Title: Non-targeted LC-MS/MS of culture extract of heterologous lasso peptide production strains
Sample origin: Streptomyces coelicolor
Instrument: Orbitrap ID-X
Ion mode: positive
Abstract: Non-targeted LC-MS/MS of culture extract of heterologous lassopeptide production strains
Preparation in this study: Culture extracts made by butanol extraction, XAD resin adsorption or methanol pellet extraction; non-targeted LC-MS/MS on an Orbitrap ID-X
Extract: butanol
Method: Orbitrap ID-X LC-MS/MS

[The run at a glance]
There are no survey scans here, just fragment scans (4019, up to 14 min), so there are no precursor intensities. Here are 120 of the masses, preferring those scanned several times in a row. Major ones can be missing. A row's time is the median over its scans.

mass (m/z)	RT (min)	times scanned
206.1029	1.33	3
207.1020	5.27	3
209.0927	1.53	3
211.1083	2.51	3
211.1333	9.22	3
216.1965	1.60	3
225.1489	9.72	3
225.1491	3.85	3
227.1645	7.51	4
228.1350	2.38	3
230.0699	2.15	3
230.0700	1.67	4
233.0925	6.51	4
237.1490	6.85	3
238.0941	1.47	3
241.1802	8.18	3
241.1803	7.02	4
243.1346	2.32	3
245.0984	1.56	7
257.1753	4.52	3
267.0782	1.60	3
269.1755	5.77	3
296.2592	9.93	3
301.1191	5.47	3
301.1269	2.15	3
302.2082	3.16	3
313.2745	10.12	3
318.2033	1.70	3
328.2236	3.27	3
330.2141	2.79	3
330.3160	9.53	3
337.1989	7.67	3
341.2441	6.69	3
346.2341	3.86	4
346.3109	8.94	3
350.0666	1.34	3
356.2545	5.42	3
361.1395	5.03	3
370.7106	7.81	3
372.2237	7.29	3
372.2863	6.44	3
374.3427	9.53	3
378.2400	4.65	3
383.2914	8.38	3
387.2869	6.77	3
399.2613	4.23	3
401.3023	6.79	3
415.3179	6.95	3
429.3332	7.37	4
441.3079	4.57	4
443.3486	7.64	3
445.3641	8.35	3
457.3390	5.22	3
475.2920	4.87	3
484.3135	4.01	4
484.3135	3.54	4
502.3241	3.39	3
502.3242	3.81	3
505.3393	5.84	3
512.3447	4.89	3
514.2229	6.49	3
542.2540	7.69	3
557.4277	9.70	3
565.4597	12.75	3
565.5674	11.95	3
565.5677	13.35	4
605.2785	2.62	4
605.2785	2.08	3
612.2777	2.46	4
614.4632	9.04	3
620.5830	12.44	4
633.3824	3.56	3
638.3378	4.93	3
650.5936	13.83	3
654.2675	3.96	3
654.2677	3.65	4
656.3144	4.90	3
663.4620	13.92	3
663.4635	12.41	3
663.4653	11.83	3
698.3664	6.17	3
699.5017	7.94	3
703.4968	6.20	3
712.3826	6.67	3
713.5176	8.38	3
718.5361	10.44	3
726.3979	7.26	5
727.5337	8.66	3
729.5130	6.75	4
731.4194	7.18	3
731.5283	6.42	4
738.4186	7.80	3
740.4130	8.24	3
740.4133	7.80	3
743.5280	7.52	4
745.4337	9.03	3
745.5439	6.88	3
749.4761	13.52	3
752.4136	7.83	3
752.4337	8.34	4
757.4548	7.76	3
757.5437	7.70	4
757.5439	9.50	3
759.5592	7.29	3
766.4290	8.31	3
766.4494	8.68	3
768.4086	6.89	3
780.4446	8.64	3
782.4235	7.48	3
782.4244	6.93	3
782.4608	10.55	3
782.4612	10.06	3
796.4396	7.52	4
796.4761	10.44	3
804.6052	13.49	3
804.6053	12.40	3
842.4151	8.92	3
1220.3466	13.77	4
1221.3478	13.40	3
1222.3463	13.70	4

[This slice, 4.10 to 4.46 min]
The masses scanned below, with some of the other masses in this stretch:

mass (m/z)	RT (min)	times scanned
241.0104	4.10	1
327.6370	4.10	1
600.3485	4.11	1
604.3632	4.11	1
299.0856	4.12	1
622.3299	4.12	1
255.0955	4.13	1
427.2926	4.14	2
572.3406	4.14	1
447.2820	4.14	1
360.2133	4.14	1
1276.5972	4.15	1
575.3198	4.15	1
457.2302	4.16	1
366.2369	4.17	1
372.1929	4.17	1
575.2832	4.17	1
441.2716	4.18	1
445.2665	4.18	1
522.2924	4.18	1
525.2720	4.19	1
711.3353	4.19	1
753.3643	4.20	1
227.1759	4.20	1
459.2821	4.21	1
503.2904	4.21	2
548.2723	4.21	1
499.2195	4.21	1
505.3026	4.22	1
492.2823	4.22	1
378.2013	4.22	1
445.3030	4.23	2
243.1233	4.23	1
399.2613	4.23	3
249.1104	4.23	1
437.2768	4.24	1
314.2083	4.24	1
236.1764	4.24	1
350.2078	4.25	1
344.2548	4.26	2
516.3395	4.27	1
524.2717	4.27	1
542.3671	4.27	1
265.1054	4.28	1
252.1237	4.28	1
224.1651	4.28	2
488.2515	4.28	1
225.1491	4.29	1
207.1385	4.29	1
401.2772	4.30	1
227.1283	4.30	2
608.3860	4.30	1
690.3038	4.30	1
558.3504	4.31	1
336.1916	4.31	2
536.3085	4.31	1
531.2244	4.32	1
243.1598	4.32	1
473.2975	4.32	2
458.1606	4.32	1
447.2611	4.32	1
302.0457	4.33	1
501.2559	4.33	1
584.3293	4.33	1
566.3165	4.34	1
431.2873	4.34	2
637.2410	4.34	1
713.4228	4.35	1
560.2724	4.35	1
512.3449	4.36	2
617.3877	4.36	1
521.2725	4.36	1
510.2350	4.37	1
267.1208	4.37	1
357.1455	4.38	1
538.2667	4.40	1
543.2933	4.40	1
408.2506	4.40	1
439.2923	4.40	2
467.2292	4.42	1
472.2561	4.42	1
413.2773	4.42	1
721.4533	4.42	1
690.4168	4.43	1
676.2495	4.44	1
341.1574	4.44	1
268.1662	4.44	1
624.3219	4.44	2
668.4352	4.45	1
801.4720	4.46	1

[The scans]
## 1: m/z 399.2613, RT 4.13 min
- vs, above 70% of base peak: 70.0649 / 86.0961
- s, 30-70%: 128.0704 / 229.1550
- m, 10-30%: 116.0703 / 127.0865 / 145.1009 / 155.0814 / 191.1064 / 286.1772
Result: Ion C19H35N4O5+, likely [M+H]+ of C19H34N4O5; structure open. Estimated probability 0.95. Class: Polypeptides.
Peaks: 286.1772: C13H24N3O4+; 229.1550: C11H21N2O3+; 191.1064: C12H15O2+; 155.0814: C7H11N2O2+; 145.1009: C11H13+; 128.0704: C6H10NO2+; 127.0865: C6H11N2O+; 116.0703: C5H10NO2+; 86.0961: C5H12N+; 70.0649: C4H8N+
Structure candidates for C19H34N4O5 [M+H]+, most likely first: CCC(C)C(NC(=O)CN)C(=O)NC(C(=O)N1CCCC1C(=O)O)C(C)CC (in silico), p=7%; CCC(C)C(NC(=O)CN)C(=O)NC(CC(C)C)C(=O)N1CCCC1C(=O)O (in silico), p=6%; other, p=87%

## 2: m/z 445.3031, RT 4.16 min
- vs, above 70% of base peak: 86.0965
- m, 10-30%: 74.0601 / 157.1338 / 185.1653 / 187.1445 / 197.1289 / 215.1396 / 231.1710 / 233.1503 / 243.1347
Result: Ion C21H41N4O6+, likely [M+H]+ of C21H40N4O6; structure open. Estimated probability 0.96.
Peaks: 243.1347: C11H19N2O4+; 233.1503: C10H21N2O4+; 231.1710: C11H23N2O3+; 215.1396: C10H19N2O3+; 197.1289: C10H17N2O2+; 187.1445: C9H19N2O2+; 185.1653: C10H21N2O+; 157.1338: C8H17N2O+; 86.0965: C5H12N+; 74.0601: C3H8NO+

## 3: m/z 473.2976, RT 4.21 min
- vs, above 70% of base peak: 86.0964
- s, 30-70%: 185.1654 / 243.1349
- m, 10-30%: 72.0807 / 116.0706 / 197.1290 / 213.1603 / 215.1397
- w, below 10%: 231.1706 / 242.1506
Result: Ion C22H41N4O7+, likely [M+H]+ of C22H40N4O7; structure open. Estimated probability 0.96.
Peaks: 243.1349: C11H19N2O4+; 242.1506: C11H20N3O3+; 231.1706: C11H23N2O3+; 215.1397: C10H19N2O3+; 213.1603: C11H21N2O2+; 197.1290: C10H17N2O2+; 185.1654: C10H21N2O+; 116.0706: C5H10NO2+; 86.0964: C5H12N+; 72.0807: C4H10N+

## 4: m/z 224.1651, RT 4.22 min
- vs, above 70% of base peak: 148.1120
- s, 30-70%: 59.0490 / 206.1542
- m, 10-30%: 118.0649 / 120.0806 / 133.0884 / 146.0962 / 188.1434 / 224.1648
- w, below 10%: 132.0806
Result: The ion is C13H22NO2+. Estimated probability 1.00. Class: Benzene and substituted derivatives.
Peaks: 224.1648: C13H22NO2+ precursor; 206.1542: C13H20NO+ (loss of H2O); 188.1434: C13H18N+ (loss of 2 H2O); 148.1120: C10H14N+ (loss of C3H8O2); 146.0962: C10H12N+; 120.0806: C8H10N+; 118.0649: C8H8N+; 59.0490: C3H7O+

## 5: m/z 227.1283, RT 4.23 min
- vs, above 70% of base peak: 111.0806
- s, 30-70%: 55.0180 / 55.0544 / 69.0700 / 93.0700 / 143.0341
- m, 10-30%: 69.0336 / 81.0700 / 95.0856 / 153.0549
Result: The ion is C12H19O4+. Estimated probability 1.00.
Peaks: 153.0549: C8H9O3+ (loss of C4H10O); 143.0341: C6H7O4+ (loss of C6H12); 111.0806: C7H11O+; 95.0856: C7H11+; 93.0700: C7H9+; 81.0700: C6H9+; 69.0700: C5H9+; 69.0336: C4H5O+; 55.0544: C4H7+; 55.0180: C3H3O+

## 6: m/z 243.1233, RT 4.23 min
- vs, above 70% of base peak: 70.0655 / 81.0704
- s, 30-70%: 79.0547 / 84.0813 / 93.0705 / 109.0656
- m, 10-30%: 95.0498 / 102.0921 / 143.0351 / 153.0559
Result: Losses from the precursor: C6H10O5 to 81.0704. Low-mass fragments fit 102.0921 C5H12NO+, 95.0498 C6H7O+, 93.0705 C7H9+, 84.0813 C5H10N+, 81.0704 C6H9+, 79.0547 C6H7+, 70.0655 C4H8N+. Possible markers: 84.0813 (lysine or pipecolate immonium), 70.0655 (proline immonium). Formula: undetermined. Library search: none.

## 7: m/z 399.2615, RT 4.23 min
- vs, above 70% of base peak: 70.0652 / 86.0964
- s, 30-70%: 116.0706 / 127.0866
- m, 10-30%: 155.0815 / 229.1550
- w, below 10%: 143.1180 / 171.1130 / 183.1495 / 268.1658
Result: Ion C19H35N4O5+, likely [M+H]+ of C19H34N4O5; structure open. Estimated probability 0.98. Class: Polypeptides.
Peaks: 229.1550: C11H21N2O3+; 183.1495: C10H19N2O+; 171.1130: C8H15N2O2+; 155.0815: C7H11N2O2+; 143.1180: C7H15N2O+; 127.0866: C6H11N2O+; 116.0706: C5H10NO2+; 86.0964: C5H12N+; 70.0652: C4H8N+
Structure candidates for C19H34N4O5 [M+H]+, most likely first: CCC(C)C(NC(=O)CN)C(=O)NC(C(=O)N1CCCC1C(=O)O)C(C)CC (in silico), p=7%; CCC(C)C(NC(=O)CN)C(=O)NC(CC(C)C)C(=O)N1CCCC1C(=O)O (in silico), p=6%; other, p=87%

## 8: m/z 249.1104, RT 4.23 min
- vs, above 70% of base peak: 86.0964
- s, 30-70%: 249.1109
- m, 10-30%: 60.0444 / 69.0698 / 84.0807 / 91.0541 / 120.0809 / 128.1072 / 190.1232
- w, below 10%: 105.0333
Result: Low-mass fragments fit 128.1072 C7H14NO+, 120.0809 C8H10N+, 91.0541 C7H7+, 86.0964 C5H12N+, 84.0807 C5H10N+, 69.0698 C5H9+, 60.0444 C2H6NO+. Possible markers: 120.0809 (phenylalanine immonium), 91.0541 (benzyl or tropylium), 86.0964 (leucine or isoleucine immonium). Formula: undetermined. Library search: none.

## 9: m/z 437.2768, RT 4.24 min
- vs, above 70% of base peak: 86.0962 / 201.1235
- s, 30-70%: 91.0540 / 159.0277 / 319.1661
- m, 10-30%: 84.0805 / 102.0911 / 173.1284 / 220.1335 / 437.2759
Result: Tentative composition C22H37N4O5+. Estimated probability 0.84.
Peaks: 437.2759: C22H37N4O5+ precursor; 319.1661: C17H23N2O4+; 220.1335: C13H18NO2+; 201.1235: C9H17N2O3+; 173.1284: C8H17N2O2+; 159.0277: C4H5N3O4+•; 102.0911: C5H12NO+; 91.0540: C7H7+; 86.0962: C5H12N+; 84.0805: C5H10N+

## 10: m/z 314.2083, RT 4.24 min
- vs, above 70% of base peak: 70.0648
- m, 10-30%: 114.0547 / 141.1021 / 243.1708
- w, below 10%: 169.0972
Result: Ion C15H28N3O4+, likely [M+H]+ of C15H27N3O4; structure open. Estimated probability 0.98. Class: Polypeptides.
Peaks: 243.1708: C12H23N2O3+ (loss of C3H5NO); 169.0972: C8H13N2O2+; 141.1021: C7H13N2O+; 114.0547: C5H8NO2+; 70.0648: C4H8N+

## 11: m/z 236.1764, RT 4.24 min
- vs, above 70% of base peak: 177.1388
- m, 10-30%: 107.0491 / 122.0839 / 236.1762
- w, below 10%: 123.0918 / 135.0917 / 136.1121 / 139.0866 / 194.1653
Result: The ion is C13H22N3O+. Estimated probability 0.99.
Peaks: 236.1762: C13H22N3O+ precursor; 194.1653: C11H20N3+ (loss of C2H2O); 177.1388: C11H17N2+ (loss of C2H5NO); 139.0866: C7H11N2O+ (loss of C6H11N); 135.0917: C8H11N2+; 122.0839: C7H10N2+•; 107.0491: C7H7O+

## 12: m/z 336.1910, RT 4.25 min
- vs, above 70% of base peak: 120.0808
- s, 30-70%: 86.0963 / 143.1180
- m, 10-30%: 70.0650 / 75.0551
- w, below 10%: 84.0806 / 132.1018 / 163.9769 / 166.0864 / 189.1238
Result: [M+H]+ of C17H25N3O4; a weak lead is Gly-Leu-Phe, CC(C)CC(NC(=O)CN)C(=O)NC(Cc1ccccc1)C(=O)O or something close to it. Estimated probability 0.51.
Peaks: 166.0864: C9H12NO2+; 143.1180: C7H15N2O+; 132.1018: C6H14NO2+; 120.0808: C8H10N+; 86.0963: C5H12N+; 84.0806: C5H10N+; 75.0551: C2H7N2O+; 70.0650: C4H8N+
Structure candidates for C17H25N3O4 [M+H]+, most likely first: Gly-Leu-Phe, CC(C)CC(NC(=O)CN)C(=O)NC(Cc1ccccc1)C(=O)O, p=29%; Gly-Phe-Leu, CC(C)CC(NC(=O)C(Cc1ccccc1)NC(=O)CN)C(=O)O, p=5%; Gly-Phe-Ile, CCC(C)C(NC(=O)C(Cc1ccccc1)NC(=O)CN)C(=O)O, p=5%; Gly-Ile-Phe, CCC(C)C(NC(=O)CN)C(=O)NC(Cc1ccccc1)C(=O)O, p=5%; other, p=56%

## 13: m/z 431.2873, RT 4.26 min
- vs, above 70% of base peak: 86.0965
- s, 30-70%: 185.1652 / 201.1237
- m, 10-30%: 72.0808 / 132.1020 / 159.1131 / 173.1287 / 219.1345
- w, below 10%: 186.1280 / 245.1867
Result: Ion C20H39N4O6+, likely [M+H]+ of C20H38N4O6; structure open. Estimated probability 0.96. Class: Polypeptides.
Peaks: 245.1867: C12H25N2O3+; 219.1345: C9H19N2O4+; 201.1237: C9H17N2O3+; 186.1280: C13H16N+; 185.1652: C10H21N2O+; 173.1287: C8H17N2O2+; 159.1131: C7H15N2O2+; 132.1020: C6H14NO2+; 86.0965: C5H12N+; 72.0808: C4H10N+

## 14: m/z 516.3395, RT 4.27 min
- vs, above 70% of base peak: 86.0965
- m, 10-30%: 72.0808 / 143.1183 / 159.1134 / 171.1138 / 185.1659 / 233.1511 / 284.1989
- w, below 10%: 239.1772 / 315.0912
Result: Tentative composition C24H46N5O7+. This ion alone may not settle the call. Estimated probability 0.67.
Peaks: 185.1659: C10H21N2O+; 171.1138: C8H15N2O2+; 159.1134: C7H15N2O2+; 143.1183: C7H15N2O+; 86.0965: C5H12N+; 72.0808: C4H10N+

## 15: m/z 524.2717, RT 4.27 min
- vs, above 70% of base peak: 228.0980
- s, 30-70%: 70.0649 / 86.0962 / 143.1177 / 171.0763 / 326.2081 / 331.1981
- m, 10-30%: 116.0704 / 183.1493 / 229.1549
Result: Ion C24H38N5O8+, likely [M+H]+ of C24H37N5O8; structure open. Estimated probability 0.95. Class: Polypeptides.
Peaks: 331.1981: C14H27N4O5+; 326.2081: C16H28N3O4+; 229.1549: C11H21N2O3+; 228.0980: C9H14N3O4+; 183.1493: C10H19N2O+; 171.0763: C7H11N2O3+; 143.1177: C7H15N2O+; 116.0704: C5H10NO2+; 86.0962: C5H12N+; 70.0649: C4H8N+

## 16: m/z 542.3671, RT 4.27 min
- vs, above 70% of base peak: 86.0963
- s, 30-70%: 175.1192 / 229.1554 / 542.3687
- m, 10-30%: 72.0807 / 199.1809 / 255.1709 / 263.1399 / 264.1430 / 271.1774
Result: Tentative composition C25H48N7O6+. Estimated probability 0.63.
Peaks: 542.3687: C25H48N7O6+ precursor; 271.1774: C12H23N4O3+; 263.1399: C14H19N2O3+; 255.1709: C13H23N2O3+; 229.1554: C11H21N2O3+; 199.1809: C11H23N2O+; 175.1192: C6H15N4O2+; 86.0963: C5H12N+; 72.0807: C4H10N+

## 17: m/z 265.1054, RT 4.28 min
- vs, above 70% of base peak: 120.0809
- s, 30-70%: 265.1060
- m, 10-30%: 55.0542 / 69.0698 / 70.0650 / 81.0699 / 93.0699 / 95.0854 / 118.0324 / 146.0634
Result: Low-mass fragments fit 120.0809 C8H10N+, 95.0854 C7H11+, 93.0699 C7H9+, 81.0699 C6H9+, 70.0650 C4H8N+, 69.0698 C5H9+, 55.0542 C4H7+. Possible markers: 120.0809 (phenylalanine immonium). Formula: undetermined. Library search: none.

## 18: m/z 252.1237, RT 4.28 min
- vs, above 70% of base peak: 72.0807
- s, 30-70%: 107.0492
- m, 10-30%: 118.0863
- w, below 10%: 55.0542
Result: Ion C13H18NO4+, likely [M+H]+ of C13H17NO4; structure open. Estimated probability 1.00. Class: Carboxylic acids and derivatives.
Peaks: 118.0863: C5H12NO2+; 107.0492: C7H7O+; 72.0807: C4H10N+; 55.0542: C4H7+

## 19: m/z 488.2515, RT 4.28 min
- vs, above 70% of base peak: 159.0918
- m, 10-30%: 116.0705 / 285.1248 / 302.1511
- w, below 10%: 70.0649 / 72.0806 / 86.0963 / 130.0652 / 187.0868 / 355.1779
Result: Ion C24H34N5O6+, likely [M+H]+ of C24H33N5O6; structure open. Estimated probability 0.85.
Peaks: 285.1248: C16H17N2O3+; 187.0868: C11H11N2O+; 159.0918: C10H11N2+; 130.0652: C9H8N+; 116.0705: C5H10NO2+; 86.0963: C5H12N+; 72.0806: C4H10N+; 70.0649: C4H8N+

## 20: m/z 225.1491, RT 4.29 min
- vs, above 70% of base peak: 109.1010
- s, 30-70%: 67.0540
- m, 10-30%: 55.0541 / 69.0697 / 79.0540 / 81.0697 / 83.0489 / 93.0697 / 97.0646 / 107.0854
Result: The ion is C13H21O3+. Estimated probability 1.00.
Peaks: 109.1010: C8H13+; 107.0854: C8H11+; 97.0646: C6H9O+; 93.0697: C7H9+; 83.0489: C5H7O+; 81.0697: C6H9+; 79.0540: C6H7+; 69.0697: C5H9+; 67.0540: C5H7+; 55.0541: C4H7+

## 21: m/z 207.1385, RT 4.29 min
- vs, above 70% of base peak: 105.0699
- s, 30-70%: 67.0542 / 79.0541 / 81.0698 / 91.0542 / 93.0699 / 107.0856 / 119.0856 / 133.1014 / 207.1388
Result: Precursor ion composition C13H19O2+; no structure assigned.
Peaks: 207.1388: C13H19O2+ precursor; 133.1014: C10H13+ (loss of C3H6O2); 119.0856: C9H11+ (loss of C4H8O2); 107.0856: C8H11+; 105.0699: C8H9+; 93.0699: C7H9+; 91.0542: C7H7+; 81.0698: C6H9+; 79.0541: C6H7+; 67.0542: C5H7+

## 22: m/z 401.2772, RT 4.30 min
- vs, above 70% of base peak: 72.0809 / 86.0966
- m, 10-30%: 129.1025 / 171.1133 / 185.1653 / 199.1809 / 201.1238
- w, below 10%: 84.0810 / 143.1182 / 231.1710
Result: Ion C19H37N4O5+, likely [M+H]+ of C19H36N4O5; structure open. Estimated probability 0.97. Class: Polypeptides.
Peaks: 231.1710: C11H23N2O3+; 201.1238: C9H17N2O3+; 199.1809: C11H23N2O+; 185.1653: C10H21N2O+; 171.1133: C8H15N2O2+; 143.1182: C7H15N2O+; 129.1025: C6H13N2O+; 86.0966: C5H12N+; 84.0810: C5H10N+; 72.0809: C4H10N+

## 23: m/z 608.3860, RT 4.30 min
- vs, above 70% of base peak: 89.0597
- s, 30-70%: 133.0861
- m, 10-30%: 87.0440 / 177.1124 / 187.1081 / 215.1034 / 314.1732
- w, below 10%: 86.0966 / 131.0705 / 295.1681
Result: The ion is C26H58NO14+. Estimated probability 0.99. Class: Organooxygen compounds.
Peaks: 314.1732: C16H26O6+•; 177.1124: C8H17O4+; 133.0861: C6H13O3+; 131.0705: C6H11O3+; 89.0597: C4H9O2+; 87.0440: C4H7O2+

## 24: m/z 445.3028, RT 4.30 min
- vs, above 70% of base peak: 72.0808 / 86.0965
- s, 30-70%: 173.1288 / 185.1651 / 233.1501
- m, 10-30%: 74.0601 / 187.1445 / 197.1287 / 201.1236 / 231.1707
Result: Ion C21H41N4O6+, likely [M+H]+ of C21H40N4O6; structure open. Estimated probability 0.96.
Peaks: 233.1501: C10H21N2O4+; 231.1707: C11H23N2O3+; 201.1236: C9H17N2O3+; 197.1287: C10H17N2O2+; 187.1445: C9H19N2O2+; 185.1651: C10H21N2O+; 173.1288: C8H17N2O2+; 86.0965: C5H12N+; 74.0601: C3H8NO+; 72.0808: C4H10N+

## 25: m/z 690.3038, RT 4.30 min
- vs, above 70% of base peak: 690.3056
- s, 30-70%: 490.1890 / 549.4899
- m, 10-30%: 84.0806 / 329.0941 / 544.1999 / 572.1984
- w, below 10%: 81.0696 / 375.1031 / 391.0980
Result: Low-mass fragments fit 84.0806 C5H10N+, 81.0696 C6H9+. Possible markers: 84.0806 (lysine or pipecolate immonium). Formula: undetermined. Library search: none.

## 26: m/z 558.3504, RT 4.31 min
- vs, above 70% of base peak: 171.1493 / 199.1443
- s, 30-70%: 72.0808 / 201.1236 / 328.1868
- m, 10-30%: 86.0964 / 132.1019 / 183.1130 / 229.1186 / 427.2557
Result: Low-mass fragments fit 171.1493 C9H19N2O+, 132.1019 C6H14NO2+, 86.0964 C5H12N+, 72.0808 C4H10N+. Possible markers: 86.0964 (leucine or isoleucine immonium). Formula candidates: C26H48N5O8+ 0.12. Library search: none.

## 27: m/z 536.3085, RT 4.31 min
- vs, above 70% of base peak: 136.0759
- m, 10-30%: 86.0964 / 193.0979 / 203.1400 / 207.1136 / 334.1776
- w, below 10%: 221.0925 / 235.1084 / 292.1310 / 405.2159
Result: Tentative composition C26H42N5O7+. Estimated probability 0.60. Class: Polypeptides.
Peaks: 235.1084: C12H15N2O3+; 221.0925: C11H13N2O3+; 207.1136: C11H15N2O2+; 203.1400: C9H19N2O3+; 193.0979: C10H13N2O2+; 136.0759: C8H10NO+; 86.0964: C5H12N+

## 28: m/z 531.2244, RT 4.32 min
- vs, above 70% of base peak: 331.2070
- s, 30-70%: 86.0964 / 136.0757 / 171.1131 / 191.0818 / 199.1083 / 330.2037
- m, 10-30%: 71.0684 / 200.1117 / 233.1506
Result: Tentative composition C29H31N4O6+. Estimated probability 0.58.
Peaks: 331.2070: C24H27O+; 233.1506: C10H21N2O4+; 199.1083: C9H15N2O3+; 191.0818: C10H11N2O2+; 171.1131: C8H15N2O2+; 136.0757: C8H10NO+; 86.0964: C5H12N+

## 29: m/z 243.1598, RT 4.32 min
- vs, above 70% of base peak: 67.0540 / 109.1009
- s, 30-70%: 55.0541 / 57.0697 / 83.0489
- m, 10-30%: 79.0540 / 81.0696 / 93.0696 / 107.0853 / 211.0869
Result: Ion C13H23O4+, likely [M+H]+ of C13H22O4; structure open. Estimated probability 0.92.
Peaks: 109.1009: C8H13+; 107.0853: C8H11+; 93.0696: C7H9+; 83.0489: C5H7O+; 81.0696: C6H9+; 79.0540: C6H7+; 67.0540: C5H7+; 57.0697: C4H9+; 55.0541: C4H7+

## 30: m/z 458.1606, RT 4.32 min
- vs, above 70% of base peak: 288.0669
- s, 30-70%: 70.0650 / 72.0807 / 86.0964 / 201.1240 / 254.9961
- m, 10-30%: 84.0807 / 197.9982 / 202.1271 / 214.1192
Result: Low-mass fragments fit 86.0964 C5H12N+, 84.0807 C5H10N+, 72.0807 C4H10N+, 70.0650 C4H8N+. Possible markers: 86.0964 (leucine or isoleucine immonium), 84.0807 (lysine or pipecolate immonium), 70.0650 (proline immonium). Formula: undetermined. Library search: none.

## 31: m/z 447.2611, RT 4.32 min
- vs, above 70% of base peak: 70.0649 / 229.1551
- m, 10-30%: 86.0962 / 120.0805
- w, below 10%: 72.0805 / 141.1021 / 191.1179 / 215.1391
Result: Ion C23H35N4O5+, likely [M+H]+ of C23H34N4O5; structure open. Estimated probability 0.93. Class: Polypeptides.
Peaks: 229.1551: C11H21N2O3+; 191.1179: C11H15N2O+; 120.0805: C8H10N+; 86.0962: C5H12N+; 70.0649: C4H8N+

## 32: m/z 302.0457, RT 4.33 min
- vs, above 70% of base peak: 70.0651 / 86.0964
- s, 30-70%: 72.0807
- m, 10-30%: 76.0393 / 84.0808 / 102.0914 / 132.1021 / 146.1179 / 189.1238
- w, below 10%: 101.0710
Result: Low-mass fragments fit 101.0710 C4H9N2O+, 86.0964 C5H12N+, 84.0808 C5H10N+, 76.0393 C2H6NO2+, 72.0807 C4H10N+, 70.0651 C4H8N+. Possible markers: 86.0964 (leucine or isoleucine immonium), 70.0651 (proline immonium). Formula: undetermined. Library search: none.

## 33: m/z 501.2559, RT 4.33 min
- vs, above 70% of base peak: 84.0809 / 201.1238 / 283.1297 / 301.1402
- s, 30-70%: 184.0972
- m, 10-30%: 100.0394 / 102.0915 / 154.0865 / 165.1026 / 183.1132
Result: Ion C22H37N4O9+, likely [M+H]+ of C22H36N4O9; structure open. Estimated probability 0.91.
Peaks: 301.1402: C13H21N2O6+; 283.1297: C13H19N2O5+; 201.1238: C9H17N2O3+; 184.0972: C9H14NO3+; 183.1132: C9H15N2O2+; 165.1026: C9H13N2O+; 154.0865: C8H12NO2+; 102.0915: C5H12NO+; 100.0394: C4H6NO2+; 84.0809: C5H10N+
Structure candidates for C22H36N4O9 [M+H]+, most likely first: O=C1CCC(=O)OC(=O)CCC(=O)N(O)CCCCCNC(=O)CCC(=O)N(O)CCCCCN1 (in silico), p=16%; other, p=84%

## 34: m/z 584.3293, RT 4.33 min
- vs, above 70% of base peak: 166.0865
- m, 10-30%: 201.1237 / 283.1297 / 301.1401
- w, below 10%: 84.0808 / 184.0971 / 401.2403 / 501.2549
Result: The ion is C27H46N5O9+. Estimated probability 0.97.
Peaks: 501.2549: C22H37N4O9+ (loss of C5H9N); 301.1401: C13H21N2O6+; 283.1297: C13H19N2O5+; 201.1237: C9H17N2O3+; 166.0865: C9H12NO2+; 84.0808: C5H10N+

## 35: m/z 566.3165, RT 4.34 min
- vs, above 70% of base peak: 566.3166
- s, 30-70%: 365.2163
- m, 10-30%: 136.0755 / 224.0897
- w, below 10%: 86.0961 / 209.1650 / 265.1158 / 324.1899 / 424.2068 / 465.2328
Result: Low-mass fragments fit 136.0755 C8H10NO+, 86.0961 C5H12N+. Possible markers: 136.0755 (tyrosine immonium). Formula: undetermined. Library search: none.

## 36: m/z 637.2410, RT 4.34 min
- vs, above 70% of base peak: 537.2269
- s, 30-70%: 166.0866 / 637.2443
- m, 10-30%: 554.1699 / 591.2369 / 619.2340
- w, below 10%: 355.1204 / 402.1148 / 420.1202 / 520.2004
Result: Low-mass fragments fit 166.0866 C9H12NO2+. Formula: undetermined. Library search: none.

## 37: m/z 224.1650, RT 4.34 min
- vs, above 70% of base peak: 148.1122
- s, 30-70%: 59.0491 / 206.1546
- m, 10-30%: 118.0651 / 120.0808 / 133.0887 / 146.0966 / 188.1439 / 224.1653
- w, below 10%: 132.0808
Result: The ion is C13H22NO2+. Estimated probability 1.00. Class: Benzene and substituted derivatives.
Peaks: 224.1653: C13H22NO2+ precursor; 206.1546: C13H20NO+ (loss of H2O); 188.1439: C13H18N+ (loss of 2 H2O); 148.1122: C10H14N+ (loss of C3H8O2); 146.0966: C10H12N+; 120.0808: C8H10N+; 118.0651: C8H8N+; 59.0491: C3H7O+

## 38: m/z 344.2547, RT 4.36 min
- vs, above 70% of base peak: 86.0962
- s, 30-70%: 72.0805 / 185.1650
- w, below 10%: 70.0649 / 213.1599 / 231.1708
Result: Ion C17H34N3O4+, likely [M+H]+ of C17H33N3O4; structure open. Estimated probability 0.98. Class: Polypeptides.
Peaks: 231.1708: C11H23N2O3+; 213.1599: C11H21N2O2+; 185.1650: C10H21N2O+; 86.0962: C5H12N+; 72.0805: C4H10N+; 70.0649: C4H8N+
Structure candidates for C17H33N3O4 [M+H]+, most likely first: Val-Ile-Ile, CCC(C)C(NC(=O)C(NC(=O)C(N)C(C)C)C(C)CC)C(=O)O, p=6%; Val-Ile-Leu, CCC(C)C(NC(=O)C(N)C(C)C)C(=O)NC(CC(C)C)C(=O)O, p=4%; Val-Leu-Ile, CCC(C)C(NC(=O)C(CC(C)C)NC(=O)C(N)C(C)C)C(=O)O, p=3%; other, p=87%

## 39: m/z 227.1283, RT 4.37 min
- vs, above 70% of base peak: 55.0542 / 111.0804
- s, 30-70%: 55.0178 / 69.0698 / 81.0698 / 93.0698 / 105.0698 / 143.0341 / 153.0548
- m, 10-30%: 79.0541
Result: The ion is C12H19O4+. Possibly formed in the source. Estimated probability 1.00.
Peaks: 153.0548: C8H9O3+ (loss of C4H10O); 143.0341: C6H7O4+ (loss of C6H12); 111.0804: C7H11O+; 105.0698: C8H9+; 93.0698: C7H9+; 81.0698: C6H9+; 79.0541: C6H7+; 69.0698: C5H9+; 55.0542: C4H7+; 55.0178: C3H3O+

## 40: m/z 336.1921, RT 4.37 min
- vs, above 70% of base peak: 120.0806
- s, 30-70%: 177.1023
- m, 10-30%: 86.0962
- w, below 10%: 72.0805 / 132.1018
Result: Ion C17H26N3O4+, likely [M+H]+ of C17H25N3O4; structure open. Estimated probability 0.99.
Peaks: 177.1023: C10H13N2O+; 132.1018: C6H14NO2+; 120.0806: C8H10N+; 86.0962: C5H12N+; 72.0805: C4H10N+
Structure candidates for C17H25N3O4 [M+H]+, most likely first: Gly-Phe-Leu, CC(C)CC(NC(=O)C(Cc1ccccc1)NC(=O)CN)C(=O)O, p=20%; Gly-Phe-Ile, CCC(C)C(NC(=O)C(Cc1ccccc1)NC(=O)CN)C(=O)O, p=6%; Phe-Gly-Leu, CC(C)CC(NC(=O)CNC(=O)C(N)Cc1ccccc1)C(=O)O, p=3%; other, p=71%

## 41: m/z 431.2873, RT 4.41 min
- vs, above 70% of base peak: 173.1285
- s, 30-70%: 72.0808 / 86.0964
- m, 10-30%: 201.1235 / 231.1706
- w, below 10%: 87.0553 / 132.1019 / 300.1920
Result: Ion C20H39N4O6+, likely [M+H]+ of C20H38N4O6; structure open. Estimated probability 0.98.
Peaks: 300.1920: C14H26N3O4+; 231.1706: C11H23N2O3+; 201.1235: C9H17N2O3+; 173.1285: C8H17N2O2+; 86.0964: C5H12N+; 72.0808: C4H10N+

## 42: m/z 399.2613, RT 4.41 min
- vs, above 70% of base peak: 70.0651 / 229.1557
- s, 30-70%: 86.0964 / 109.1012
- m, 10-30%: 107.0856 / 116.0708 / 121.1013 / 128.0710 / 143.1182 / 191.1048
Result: Ion C19H35N4O5+, likely [M+H]+ of C19H34N4O5; structure open. Estimated probability 0.99. Class: Polypeptides.
Peaks: 229.1557: C11H21N2O3+; 191.1048: C10H13N3O+•; 143.1182: C7H15N2O+; 128.0710: C6H10NO2+; 121.1013: C9H13+; 116.0708: C5H10NO2+; 109.1012: C8H13+; 107.0856: C8H11+; 86.0964: C5H12N+; 70.0651: C4H8N+

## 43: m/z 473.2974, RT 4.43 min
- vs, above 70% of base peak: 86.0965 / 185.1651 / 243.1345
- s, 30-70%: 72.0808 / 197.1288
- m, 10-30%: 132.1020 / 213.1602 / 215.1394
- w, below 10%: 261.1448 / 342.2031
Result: Ion C22H41N4O7+, likely [M+H]+ of C22H40N4O7; structure open. Estimated probability 0.98.
Peaks: 342.2031: C16H28N3O5+; 261.1448: C11H21N2O5+; 243.1345: C11H19N2O4+; 215.1394: C10H19N2O3+; 213.1602: C11H21N2O2+; 197.1288: C10H17N2O2+; 185.1651: C10H21N2O+; 132.1020: C6H14NO2+; 86.0965: C5H12N+; 72.0808: C4H10N+

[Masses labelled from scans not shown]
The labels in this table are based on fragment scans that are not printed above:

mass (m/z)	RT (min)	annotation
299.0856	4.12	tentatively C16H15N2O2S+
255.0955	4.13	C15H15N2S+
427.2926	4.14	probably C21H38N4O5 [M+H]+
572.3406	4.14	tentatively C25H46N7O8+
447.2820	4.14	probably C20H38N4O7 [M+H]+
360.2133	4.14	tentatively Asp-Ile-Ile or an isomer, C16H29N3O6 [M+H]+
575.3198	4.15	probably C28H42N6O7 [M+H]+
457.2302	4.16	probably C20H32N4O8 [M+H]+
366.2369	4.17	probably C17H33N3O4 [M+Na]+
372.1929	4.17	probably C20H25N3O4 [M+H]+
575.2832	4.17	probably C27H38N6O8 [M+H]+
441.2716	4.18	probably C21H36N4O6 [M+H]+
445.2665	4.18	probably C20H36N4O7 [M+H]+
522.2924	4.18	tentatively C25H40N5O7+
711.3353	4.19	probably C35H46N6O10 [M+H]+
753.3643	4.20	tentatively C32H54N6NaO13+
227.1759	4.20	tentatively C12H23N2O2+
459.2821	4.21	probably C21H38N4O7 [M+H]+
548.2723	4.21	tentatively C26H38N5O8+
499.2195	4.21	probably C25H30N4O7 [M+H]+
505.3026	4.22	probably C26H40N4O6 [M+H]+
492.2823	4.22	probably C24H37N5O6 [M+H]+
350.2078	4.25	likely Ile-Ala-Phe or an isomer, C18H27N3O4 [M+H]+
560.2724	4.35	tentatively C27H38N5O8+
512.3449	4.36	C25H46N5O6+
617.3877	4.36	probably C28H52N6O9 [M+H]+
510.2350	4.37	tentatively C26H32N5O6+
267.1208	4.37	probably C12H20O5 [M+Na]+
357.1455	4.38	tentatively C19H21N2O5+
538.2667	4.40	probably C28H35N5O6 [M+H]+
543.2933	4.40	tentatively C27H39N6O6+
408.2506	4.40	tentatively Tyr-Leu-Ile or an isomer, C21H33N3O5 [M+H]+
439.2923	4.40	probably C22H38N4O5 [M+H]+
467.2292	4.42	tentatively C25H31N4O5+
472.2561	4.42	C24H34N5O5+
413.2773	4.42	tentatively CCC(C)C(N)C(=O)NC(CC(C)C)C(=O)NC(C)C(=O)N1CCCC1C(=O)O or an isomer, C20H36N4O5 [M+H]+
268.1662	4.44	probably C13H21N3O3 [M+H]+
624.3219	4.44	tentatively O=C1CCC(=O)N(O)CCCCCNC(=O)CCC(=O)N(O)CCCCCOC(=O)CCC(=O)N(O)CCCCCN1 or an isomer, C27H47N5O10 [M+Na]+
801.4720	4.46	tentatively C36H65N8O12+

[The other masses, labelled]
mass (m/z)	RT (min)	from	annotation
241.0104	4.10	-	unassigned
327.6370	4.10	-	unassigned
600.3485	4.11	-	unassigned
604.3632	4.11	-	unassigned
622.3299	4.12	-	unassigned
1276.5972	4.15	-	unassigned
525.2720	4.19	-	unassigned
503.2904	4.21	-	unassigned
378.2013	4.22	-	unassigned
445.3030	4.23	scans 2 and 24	probably C21H40N4O6 [M+H]+
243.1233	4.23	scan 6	unassigned
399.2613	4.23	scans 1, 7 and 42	probably C19H34N4O5 [M+H]+
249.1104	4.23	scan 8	unassigned
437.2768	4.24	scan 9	tentatively C22H37N4O5+
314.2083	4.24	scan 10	probably C15H27N3O4 [M+H]+
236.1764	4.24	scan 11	C13H22N3O+
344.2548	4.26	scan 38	probably C17H33N3O4 [M+H]+
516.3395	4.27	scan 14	tentatively C24H46N5O7+
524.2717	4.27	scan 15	probably C24H37N5O8 [M+H]+
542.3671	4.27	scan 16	tentatively C25H48N7O6+
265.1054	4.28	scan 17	unassigned
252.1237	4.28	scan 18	probably C13H17NO4 [M+H]+
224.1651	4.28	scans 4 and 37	C13H22NO2+
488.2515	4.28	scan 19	probably C24H33N5O6 [M+H]+
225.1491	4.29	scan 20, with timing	probably [M+H-H2O]+ of the molecule that gives 243.1598 (C13H22O4)
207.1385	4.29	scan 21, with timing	probably [M+H-2H2O]+ of the molecule that gives 243.1598 (C13H22O4)
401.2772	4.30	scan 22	probably C19H36N4O5 [M+H]+
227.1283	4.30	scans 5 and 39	C12H19O4+
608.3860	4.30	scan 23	C26H58NO14+
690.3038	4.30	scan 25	unassigned
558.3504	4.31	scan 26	unassigned
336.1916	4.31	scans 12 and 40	tentatively Gly-Leu-Phe or an isomer, C17H25N3O4 [M+H]+
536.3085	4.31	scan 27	tentatively C26H42N5O7+
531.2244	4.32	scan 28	tentatively C29H31N4O6+
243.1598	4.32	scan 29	probably C13H22O4 [M+H]+
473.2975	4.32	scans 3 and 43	probably C22H40N4O7 [M+H]+
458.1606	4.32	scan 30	unassigned
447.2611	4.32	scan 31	probably C23H34N4O5 [M+H]+
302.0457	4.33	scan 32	unassigned
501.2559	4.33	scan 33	probably C22H36N4O9 [M+H]+
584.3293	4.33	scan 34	C27H46N5O9+
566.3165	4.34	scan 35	unassigned
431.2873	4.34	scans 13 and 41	probably C20H38N4O6 [M+H]+
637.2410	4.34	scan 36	unassigned
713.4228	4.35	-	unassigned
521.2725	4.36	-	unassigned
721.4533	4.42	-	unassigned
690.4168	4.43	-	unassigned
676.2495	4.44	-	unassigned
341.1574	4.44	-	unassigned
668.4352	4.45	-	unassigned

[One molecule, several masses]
- At 4.32 min, 3 masses probably come from one molecule, C13H22O4: 243.1598 [M+H]+, 225.1491 [M+H-H2O]+ and 207.1385 [M+H-2H2O]+.